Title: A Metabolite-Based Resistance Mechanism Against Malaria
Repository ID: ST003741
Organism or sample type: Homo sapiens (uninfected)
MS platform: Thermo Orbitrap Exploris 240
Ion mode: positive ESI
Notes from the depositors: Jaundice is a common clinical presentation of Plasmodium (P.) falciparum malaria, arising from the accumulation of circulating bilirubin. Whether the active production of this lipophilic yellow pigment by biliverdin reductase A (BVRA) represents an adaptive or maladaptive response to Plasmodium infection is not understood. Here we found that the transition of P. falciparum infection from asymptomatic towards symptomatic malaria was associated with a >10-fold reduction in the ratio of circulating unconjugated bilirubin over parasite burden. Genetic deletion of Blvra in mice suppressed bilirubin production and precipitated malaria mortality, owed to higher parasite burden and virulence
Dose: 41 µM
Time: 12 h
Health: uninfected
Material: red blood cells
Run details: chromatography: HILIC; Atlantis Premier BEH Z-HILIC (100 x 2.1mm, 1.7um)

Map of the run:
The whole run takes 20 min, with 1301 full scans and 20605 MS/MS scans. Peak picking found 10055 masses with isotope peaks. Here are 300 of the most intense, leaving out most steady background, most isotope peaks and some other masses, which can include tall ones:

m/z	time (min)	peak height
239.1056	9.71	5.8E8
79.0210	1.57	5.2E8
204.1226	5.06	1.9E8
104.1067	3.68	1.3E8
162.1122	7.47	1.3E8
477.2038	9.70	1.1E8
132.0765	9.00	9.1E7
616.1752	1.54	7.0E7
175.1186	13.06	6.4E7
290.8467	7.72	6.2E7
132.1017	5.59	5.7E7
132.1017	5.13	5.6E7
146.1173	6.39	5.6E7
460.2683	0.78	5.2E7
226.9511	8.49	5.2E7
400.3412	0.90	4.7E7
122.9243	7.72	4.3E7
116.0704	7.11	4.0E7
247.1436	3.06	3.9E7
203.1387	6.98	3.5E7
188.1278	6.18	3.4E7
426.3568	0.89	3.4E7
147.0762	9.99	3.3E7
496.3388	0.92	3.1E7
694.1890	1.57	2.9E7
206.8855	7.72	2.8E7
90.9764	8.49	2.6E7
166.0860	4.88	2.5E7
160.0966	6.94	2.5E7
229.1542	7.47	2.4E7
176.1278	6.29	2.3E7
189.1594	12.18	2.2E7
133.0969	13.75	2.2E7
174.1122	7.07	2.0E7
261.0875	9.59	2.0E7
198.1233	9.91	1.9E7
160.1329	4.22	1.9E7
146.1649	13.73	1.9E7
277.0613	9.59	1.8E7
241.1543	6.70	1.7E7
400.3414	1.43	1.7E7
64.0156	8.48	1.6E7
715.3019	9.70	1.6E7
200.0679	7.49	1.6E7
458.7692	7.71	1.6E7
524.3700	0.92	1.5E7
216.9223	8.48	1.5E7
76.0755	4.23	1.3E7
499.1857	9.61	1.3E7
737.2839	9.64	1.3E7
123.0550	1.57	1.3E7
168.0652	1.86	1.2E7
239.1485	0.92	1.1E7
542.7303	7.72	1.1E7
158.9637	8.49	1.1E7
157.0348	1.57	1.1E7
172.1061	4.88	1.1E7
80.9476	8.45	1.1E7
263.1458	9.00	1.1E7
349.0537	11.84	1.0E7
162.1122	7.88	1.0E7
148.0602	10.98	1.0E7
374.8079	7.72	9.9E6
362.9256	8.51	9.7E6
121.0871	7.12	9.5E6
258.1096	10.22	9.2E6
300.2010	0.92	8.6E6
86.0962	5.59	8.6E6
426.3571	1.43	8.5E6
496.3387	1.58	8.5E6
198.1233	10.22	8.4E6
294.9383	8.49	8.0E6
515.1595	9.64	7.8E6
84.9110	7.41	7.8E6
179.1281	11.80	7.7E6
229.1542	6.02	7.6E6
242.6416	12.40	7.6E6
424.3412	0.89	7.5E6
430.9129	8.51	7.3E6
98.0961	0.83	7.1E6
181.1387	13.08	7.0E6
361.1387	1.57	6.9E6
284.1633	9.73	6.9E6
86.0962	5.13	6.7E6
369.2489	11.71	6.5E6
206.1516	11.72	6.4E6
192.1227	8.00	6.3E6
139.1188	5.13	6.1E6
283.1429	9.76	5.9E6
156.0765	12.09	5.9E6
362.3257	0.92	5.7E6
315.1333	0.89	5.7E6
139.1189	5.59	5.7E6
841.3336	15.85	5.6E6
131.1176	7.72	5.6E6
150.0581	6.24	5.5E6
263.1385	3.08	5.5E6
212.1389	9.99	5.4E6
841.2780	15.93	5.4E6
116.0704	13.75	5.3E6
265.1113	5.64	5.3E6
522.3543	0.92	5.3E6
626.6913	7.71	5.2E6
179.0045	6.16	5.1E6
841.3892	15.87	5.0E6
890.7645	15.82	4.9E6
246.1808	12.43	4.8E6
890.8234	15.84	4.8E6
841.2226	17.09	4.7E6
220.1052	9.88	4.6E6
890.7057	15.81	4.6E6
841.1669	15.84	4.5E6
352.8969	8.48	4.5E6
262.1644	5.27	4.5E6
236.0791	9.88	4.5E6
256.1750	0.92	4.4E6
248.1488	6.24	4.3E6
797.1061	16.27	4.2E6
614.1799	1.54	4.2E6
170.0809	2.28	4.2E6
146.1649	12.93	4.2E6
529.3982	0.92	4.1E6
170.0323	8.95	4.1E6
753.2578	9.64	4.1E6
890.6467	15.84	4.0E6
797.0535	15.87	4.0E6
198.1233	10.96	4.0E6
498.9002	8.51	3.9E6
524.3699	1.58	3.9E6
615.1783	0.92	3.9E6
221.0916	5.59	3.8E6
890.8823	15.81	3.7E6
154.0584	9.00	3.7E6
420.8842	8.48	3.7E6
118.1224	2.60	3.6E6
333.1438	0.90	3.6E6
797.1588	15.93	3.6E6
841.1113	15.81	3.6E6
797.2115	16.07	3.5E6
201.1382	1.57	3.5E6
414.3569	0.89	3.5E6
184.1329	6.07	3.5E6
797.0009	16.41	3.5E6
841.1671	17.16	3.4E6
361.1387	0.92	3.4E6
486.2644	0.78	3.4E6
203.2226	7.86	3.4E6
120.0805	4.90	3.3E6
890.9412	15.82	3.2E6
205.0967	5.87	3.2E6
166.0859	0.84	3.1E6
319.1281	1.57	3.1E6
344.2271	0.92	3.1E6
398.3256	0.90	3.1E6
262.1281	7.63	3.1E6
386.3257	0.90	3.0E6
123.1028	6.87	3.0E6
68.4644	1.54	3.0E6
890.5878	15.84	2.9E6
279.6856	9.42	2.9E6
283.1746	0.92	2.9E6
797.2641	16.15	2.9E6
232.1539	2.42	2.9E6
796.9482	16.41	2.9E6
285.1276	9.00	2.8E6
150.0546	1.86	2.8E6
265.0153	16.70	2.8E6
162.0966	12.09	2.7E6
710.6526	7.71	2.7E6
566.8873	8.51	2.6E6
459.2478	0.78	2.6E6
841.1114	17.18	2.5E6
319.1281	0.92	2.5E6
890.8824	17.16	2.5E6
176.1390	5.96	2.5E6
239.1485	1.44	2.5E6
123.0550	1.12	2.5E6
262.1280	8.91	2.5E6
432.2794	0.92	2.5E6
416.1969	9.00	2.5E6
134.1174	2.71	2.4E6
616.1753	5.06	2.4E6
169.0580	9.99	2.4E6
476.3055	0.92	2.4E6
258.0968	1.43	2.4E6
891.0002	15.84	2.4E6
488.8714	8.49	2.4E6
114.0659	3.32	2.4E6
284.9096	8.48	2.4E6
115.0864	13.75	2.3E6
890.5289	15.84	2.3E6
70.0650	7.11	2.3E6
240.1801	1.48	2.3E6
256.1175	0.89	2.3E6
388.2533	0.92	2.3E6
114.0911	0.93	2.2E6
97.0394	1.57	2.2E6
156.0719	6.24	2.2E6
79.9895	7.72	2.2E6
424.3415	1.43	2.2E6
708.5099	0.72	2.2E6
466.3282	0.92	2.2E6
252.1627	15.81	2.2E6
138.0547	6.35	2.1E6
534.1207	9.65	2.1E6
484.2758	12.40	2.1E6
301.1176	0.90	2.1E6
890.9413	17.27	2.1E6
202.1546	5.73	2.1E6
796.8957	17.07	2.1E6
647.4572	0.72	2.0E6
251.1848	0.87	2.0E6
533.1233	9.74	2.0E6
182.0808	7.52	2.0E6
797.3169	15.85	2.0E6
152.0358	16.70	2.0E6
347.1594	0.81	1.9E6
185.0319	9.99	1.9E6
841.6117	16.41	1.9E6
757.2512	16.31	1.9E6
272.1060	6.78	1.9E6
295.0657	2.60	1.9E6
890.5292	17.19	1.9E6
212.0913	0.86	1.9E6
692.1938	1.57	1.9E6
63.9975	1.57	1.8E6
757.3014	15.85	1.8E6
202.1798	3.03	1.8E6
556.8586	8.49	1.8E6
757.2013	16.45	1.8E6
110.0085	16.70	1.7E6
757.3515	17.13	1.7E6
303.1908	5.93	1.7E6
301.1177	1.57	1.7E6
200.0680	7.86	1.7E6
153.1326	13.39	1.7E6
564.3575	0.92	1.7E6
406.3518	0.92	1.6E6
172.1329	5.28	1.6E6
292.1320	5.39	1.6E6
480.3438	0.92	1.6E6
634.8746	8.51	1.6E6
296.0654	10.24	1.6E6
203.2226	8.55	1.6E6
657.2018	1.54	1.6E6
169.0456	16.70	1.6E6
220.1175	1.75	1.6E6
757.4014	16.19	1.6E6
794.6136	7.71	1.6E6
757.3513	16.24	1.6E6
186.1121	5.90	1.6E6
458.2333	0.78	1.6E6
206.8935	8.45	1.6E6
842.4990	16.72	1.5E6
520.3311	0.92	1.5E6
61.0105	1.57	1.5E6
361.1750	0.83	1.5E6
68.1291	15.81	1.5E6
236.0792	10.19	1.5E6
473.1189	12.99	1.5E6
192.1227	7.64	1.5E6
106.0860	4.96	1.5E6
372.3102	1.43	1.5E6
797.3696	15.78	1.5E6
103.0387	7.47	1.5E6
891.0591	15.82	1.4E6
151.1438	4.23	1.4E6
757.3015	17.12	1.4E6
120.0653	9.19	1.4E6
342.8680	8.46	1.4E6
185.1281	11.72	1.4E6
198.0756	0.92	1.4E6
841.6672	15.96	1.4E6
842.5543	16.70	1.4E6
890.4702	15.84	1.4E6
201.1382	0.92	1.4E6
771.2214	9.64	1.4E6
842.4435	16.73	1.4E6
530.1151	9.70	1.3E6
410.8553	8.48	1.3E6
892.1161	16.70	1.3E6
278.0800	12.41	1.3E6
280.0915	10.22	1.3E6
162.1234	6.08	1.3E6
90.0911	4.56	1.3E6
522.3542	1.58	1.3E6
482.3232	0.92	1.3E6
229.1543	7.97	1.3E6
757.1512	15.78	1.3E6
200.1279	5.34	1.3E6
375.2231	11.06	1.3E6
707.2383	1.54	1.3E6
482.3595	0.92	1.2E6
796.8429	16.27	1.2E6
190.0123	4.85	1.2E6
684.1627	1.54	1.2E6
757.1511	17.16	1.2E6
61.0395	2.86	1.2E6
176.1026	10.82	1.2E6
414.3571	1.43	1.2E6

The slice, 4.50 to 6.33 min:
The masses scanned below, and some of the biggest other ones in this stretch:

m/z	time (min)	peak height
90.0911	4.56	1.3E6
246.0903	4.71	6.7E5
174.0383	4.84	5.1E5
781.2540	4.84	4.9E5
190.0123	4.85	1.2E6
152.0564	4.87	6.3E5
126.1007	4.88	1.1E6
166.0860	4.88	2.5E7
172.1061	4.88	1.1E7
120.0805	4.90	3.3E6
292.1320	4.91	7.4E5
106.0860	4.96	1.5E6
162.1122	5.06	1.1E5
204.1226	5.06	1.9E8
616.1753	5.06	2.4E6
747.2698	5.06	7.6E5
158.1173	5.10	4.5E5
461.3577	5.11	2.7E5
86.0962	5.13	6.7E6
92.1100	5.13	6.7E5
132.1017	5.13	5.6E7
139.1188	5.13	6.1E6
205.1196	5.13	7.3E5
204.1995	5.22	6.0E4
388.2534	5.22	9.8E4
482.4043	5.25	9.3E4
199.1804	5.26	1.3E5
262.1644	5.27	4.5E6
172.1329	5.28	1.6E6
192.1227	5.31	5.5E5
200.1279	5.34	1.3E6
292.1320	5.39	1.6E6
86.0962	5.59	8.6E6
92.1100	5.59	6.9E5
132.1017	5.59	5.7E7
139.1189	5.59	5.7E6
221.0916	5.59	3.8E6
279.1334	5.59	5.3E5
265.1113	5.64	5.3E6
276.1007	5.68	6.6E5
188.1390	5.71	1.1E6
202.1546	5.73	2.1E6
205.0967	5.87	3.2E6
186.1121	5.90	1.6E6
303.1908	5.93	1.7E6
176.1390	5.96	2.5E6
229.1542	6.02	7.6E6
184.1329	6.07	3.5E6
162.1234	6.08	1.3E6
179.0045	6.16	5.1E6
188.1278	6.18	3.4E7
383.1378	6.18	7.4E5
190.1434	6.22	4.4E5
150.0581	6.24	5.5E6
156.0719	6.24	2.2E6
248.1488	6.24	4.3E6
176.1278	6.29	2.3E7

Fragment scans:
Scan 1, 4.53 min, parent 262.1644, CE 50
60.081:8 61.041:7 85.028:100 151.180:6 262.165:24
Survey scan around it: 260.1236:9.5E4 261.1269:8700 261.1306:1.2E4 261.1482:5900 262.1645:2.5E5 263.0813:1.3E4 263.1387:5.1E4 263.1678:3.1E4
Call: Ion formula C12H24NO5+; adduct and structure open.
Peaks:
262.165 C12H24NO5+ (precursor)
85.028 C4H5O2+
60.081 C3H10N+

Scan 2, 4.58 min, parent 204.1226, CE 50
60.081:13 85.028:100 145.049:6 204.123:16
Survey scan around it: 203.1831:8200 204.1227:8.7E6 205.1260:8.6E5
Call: Ion formula C9H18NO4+; adduct and structure open. Likely class: Carboxylic acids and derivatives.
Peaks:
204.123 C9H18NO4+ (precursor)
145.049 C6H9O4+ (loss of C3H9N)
85.028 C4H5O2+
60.081 C3H10N+

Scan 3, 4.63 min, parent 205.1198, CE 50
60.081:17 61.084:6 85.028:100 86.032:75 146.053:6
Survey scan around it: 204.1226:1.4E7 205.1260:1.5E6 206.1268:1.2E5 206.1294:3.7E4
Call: Fragments with one fitting formula: 85.028 C4H5O2+, 60.081 C3H10N+. The spectrum may be mixed.

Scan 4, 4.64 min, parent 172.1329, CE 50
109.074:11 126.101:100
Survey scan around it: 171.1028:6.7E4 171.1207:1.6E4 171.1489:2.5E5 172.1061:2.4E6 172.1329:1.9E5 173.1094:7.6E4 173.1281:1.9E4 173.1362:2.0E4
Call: Ion formula C9H18NO2+; adduct and structure open. A better scan would help confirm this. Some main peaks are unassigned, so the spectrum may be mixed. The spectrum may be mixed.

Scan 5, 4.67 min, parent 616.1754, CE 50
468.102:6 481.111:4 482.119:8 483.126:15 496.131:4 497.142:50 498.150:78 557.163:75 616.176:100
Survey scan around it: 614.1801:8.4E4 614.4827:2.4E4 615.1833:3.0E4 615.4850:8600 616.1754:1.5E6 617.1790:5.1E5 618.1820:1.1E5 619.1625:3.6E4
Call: Ranked ion formulas (unconfirmed): C28H30N3O13+, score 0.08.

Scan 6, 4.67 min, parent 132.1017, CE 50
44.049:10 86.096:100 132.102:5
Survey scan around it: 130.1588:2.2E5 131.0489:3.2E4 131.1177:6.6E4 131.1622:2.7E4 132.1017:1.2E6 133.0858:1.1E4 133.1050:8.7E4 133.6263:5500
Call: [M+H]+ of C6H13NO2; probably Leucine, CC(C)CC(N)C(=O)O or a near isomer. Likely class: Carboxylic acids and derivatives.
Peaks:
132.102 C6H14NO2+ (precursor)
86.096 C5H12N+ (loss of CH2O2)
44.049 C2H6N+ (loss of C4H8O2)

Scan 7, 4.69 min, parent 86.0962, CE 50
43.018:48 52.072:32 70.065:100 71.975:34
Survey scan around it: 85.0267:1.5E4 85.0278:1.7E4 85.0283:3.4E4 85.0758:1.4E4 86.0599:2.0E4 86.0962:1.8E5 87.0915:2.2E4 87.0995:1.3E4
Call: Appears at about the same time as scan 6, which has this ion among its fragments, so it may be a piece formed before the scan. Without that clue: Ion formula C5H12N+; adduct and structure open. May be an in-source fragment. Some main peaks are unassigned, so the spectrum may be mixed.

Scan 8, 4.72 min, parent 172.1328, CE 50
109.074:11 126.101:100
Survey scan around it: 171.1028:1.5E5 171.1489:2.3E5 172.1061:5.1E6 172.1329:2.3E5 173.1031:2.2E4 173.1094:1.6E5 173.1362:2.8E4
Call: Ion formula C9H18NO2+; adduct and structure open. A better scan would help confirm this. Some main peaks are unassigned, so the spectrum may be mixed. The spectrum may be mixed.

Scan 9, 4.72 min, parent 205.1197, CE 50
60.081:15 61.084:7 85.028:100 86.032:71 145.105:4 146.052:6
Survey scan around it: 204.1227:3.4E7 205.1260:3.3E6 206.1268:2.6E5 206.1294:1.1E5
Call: Fragments with one fitting formula: 85.028 C4H5O2+, 60.081 C3H10N+. The spectrum may be mixed.

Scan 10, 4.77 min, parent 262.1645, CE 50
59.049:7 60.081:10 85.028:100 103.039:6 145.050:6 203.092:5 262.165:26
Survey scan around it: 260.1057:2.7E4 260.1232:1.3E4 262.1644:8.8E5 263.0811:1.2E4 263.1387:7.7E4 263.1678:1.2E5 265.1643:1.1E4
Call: Fragments are those of a acylcarnitine. Mass fits CAR 5:0;O, C12H23NO5, as [M+H]+. Only the carbons, unsaturation and extra oxygens of the chain are known.
Peaks:
262.165 C12H24NO5+ (precursor)
203.092 C9H15O5+ (loss of C3H9N)
145.050 C6H9O4+
103.039 C4H7O3+
85.028 C4H5O2+
60.081 C3H10N+
59.049 C3H7O+

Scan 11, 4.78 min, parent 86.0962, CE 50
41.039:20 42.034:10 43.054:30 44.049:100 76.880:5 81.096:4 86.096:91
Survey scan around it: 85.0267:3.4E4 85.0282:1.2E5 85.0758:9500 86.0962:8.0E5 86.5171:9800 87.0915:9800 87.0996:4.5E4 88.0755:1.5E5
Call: Comes out with scan 6, whose fragments include this mass, so it may be a piece formed before the scan. Without that clue: Ion formula C5H12N+; adduct and structure open. May be an in-source fragment.
Peaks:
86.096 C5H12N+ (precursor)
44.049 C2H6N+ (loss of C3H6)
43.054 C3H7+ (loss of C2H5N)
42.034 C2H4N+ (loss of C3H8)
41.039 C3H5+ (loss of C2H7N)

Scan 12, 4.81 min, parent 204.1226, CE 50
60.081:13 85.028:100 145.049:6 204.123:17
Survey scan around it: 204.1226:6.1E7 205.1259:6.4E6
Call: Ion formula C9H18NO4+; adduct and structure open.
Peaks:
204.123 C9H18NO4+ (precursor)
145.049 C6H9O4+ (loss of C3H9N)
85.028 C4H5O2+
60.081 C3H10N+

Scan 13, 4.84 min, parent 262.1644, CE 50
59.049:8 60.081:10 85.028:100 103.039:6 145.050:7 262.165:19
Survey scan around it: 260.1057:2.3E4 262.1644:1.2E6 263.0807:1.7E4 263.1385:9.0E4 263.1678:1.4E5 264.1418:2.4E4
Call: Lipid: CAR 5:0;O (C12H23NO5, [M+H]+). The places of the oxygens and of any double bond are not determined.
Peaks:
262.165 C12H24NO5+ (precursor)
145.050 C6H9O4+
103.039 C4H7O3+
85.028 C4H5O2+
60.081 C3H10N+
59.049 C3H7O+

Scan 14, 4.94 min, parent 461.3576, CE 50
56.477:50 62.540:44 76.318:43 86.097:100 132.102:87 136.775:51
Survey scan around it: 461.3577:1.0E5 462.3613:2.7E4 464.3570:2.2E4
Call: Best ion formula, uncertain: C24H49N2O6+. Some main peaks are unassigned, so the spectrum may be mixed.

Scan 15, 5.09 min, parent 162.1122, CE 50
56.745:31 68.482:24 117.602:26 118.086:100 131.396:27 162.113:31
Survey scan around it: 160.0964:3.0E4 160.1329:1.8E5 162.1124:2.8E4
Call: Ion formula C7H16NO3+; adduct and structure open. A better scan would help confirm this.

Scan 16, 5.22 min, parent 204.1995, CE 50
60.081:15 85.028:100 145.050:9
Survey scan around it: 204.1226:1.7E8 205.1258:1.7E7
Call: Unknown. The spectrum may be mixed.

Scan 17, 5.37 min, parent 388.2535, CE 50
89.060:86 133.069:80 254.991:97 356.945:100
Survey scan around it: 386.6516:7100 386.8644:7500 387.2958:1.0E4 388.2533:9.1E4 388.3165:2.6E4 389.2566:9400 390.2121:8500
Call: Best ion formula, uncertain: C16H38NO9+. Some main peaks are unassigned, so the spectrum may be mixed.

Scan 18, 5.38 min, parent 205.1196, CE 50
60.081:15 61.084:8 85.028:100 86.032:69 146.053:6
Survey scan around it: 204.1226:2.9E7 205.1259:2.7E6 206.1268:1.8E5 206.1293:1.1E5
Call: Fragments with one fitting formula: 85.028 C4H5O2+, 60.081 C3H10N+. The spectrum may be mixed.

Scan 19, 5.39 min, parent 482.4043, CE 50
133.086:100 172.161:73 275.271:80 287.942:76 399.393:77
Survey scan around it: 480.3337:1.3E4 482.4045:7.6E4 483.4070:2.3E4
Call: Best ion formula, uncertain: C25H56NO7+. A better scan would help confirm this. Some main peaks are unassigned, so the spectrum may be mixed.

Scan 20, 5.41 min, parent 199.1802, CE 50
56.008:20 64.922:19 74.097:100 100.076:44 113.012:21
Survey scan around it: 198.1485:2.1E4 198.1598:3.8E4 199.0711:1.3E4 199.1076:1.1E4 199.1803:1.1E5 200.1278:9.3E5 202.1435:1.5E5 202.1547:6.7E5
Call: Likely formula C11H22N2O ([M+H]+, ion C11H23N2O+). Likely class: Organic carbonic acids and derivatives.
Candidates for C11H22N2O [M+H]+, with the chance of each:
3-cyclohexyl-1,1-diethylurea, CCN(CC)C(=O)NC1CCCCC1: 0.37
none of these: 0.63
Peaks:
100.076 C5H10NO+ (loss of C6H13N)
74.097 C4H12N+

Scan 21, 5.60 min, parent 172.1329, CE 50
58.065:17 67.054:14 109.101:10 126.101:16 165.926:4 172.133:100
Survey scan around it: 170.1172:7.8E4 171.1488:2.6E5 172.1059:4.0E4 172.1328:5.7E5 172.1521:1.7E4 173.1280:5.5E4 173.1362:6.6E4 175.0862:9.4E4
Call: Ion formula C9H18NO2+; adduct and structure open.
Peaks:
172.133 C9H18NO2+ (precursor)
109.101 C8H13+ (loss of CH5NO2)
67.054 C5H7+
58.065 C3H8N+

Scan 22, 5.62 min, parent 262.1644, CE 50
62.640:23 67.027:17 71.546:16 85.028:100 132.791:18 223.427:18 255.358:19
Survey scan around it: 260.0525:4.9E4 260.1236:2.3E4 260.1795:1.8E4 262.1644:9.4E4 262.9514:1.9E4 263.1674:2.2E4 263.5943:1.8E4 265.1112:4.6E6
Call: Best ion formula, uncertain: C12H24NO5+. A better scan would help confirm this.

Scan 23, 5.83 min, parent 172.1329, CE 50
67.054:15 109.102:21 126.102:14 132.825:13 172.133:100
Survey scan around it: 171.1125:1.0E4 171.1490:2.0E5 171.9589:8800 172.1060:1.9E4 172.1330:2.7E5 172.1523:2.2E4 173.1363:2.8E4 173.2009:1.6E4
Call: Ion formula C9H18NO2+; adduct and structure open.
Peaks:
172.133 C9H18NO2+ (precursor)
109.102 C8H13+ (loss of CH5NO2)
67.054 C5H7+

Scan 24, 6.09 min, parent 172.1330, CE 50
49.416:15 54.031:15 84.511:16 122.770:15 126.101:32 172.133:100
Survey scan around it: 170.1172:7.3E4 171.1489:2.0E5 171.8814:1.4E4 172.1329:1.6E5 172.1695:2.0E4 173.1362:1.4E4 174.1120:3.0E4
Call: Ion formula C9H18NO2+; adduct and structure open. A better scan would help confirm this.

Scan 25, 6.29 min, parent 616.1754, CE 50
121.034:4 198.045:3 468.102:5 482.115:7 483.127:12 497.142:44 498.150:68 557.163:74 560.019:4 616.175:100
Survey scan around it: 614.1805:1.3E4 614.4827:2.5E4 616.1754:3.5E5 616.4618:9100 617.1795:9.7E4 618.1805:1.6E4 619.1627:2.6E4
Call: Ranked ion formulas (unconfirmed): C24H36NNaO14P+, score 0.36; C19H40NO17P2+, score 0.34.

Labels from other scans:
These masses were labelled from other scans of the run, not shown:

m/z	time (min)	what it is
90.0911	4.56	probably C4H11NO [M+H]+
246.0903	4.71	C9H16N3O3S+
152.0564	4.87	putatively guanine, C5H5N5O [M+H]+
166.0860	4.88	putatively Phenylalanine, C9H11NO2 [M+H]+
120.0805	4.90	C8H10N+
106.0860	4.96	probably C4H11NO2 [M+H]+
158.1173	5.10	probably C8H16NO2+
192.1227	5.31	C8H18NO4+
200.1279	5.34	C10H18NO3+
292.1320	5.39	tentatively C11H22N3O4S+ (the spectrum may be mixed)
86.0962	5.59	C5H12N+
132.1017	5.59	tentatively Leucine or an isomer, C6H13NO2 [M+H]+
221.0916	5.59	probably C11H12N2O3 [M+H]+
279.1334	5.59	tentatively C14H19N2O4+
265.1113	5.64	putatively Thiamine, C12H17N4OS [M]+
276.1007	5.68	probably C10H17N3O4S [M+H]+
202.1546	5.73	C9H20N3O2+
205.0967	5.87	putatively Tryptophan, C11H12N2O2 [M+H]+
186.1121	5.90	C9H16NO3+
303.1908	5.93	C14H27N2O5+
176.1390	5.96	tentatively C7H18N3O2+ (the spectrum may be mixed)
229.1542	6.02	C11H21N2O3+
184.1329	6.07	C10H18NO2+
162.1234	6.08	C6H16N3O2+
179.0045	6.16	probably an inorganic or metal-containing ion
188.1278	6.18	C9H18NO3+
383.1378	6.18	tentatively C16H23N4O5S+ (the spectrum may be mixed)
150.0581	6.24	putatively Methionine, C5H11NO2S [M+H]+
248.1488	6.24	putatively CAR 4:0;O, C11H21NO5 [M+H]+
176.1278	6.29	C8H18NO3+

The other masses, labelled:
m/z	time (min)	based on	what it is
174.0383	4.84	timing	probably [M+Na]+ of the molecule that gives 152.0564 (putatively guanine)
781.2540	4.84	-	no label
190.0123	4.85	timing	probably [M+K]+ of the molecule that gives 152.0564 (putatively guanine)
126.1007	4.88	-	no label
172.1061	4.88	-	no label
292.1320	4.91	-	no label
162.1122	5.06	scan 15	probably C7H16NO3+
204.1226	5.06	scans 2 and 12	C9H18NO4+
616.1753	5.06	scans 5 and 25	no label
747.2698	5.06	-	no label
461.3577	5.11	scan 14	tentatively C24H49N2O6+ (the spectrum may be mixed)
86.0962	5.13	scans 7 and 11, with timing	C5H12N+, probably an in-source fragment of the molecule that gives 132.1017 (likely Leucine or an isomer)
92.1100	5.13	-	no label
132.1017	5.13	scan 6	likely Leucine or an isomer, C6H13NO2 [M+H]+
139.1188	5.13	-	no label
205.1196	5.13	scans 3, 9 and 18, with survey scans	probably an isotope peak of 204.1226
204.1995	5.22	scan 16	no label
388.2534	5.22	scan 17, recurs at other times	tentatively C16H38NO9+ (the spectrum may be mixed) (perhaps background, or a peak's tail)
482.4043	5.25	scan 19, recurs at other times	tentatively C25H56NO7+ (the spectrum may be mixed) (perhaps background, or a peak's tail)
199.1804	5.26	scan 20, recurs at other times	probably C11H22N2O [M+H]+ (perhaps background, or a peak's tail)
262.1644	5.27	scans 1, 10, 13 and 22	CAR 5:0;O, C12H23NO5 [M+H]+
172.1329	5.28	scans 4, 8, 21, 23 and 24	probably C9H18NO2+ (the spectrum may be mixed)
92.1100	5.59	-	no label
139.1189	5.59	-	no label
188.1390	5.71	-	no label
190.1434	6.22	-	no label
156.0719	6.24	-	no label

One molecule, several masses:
- At 4.87 min, 3 masses probably come from one molecule, putatively guanine (C5H5N5O): 152.0564 [M+H]+, 174.0383 [M+Na]+ and 190.0123 [M+K]+.
- At 5.13 min, 2 masses probably come from one molecule, likely Leucine or an isomer (C6H13NO2): 132.1017 [M+H]+ and 86.0962 fragment.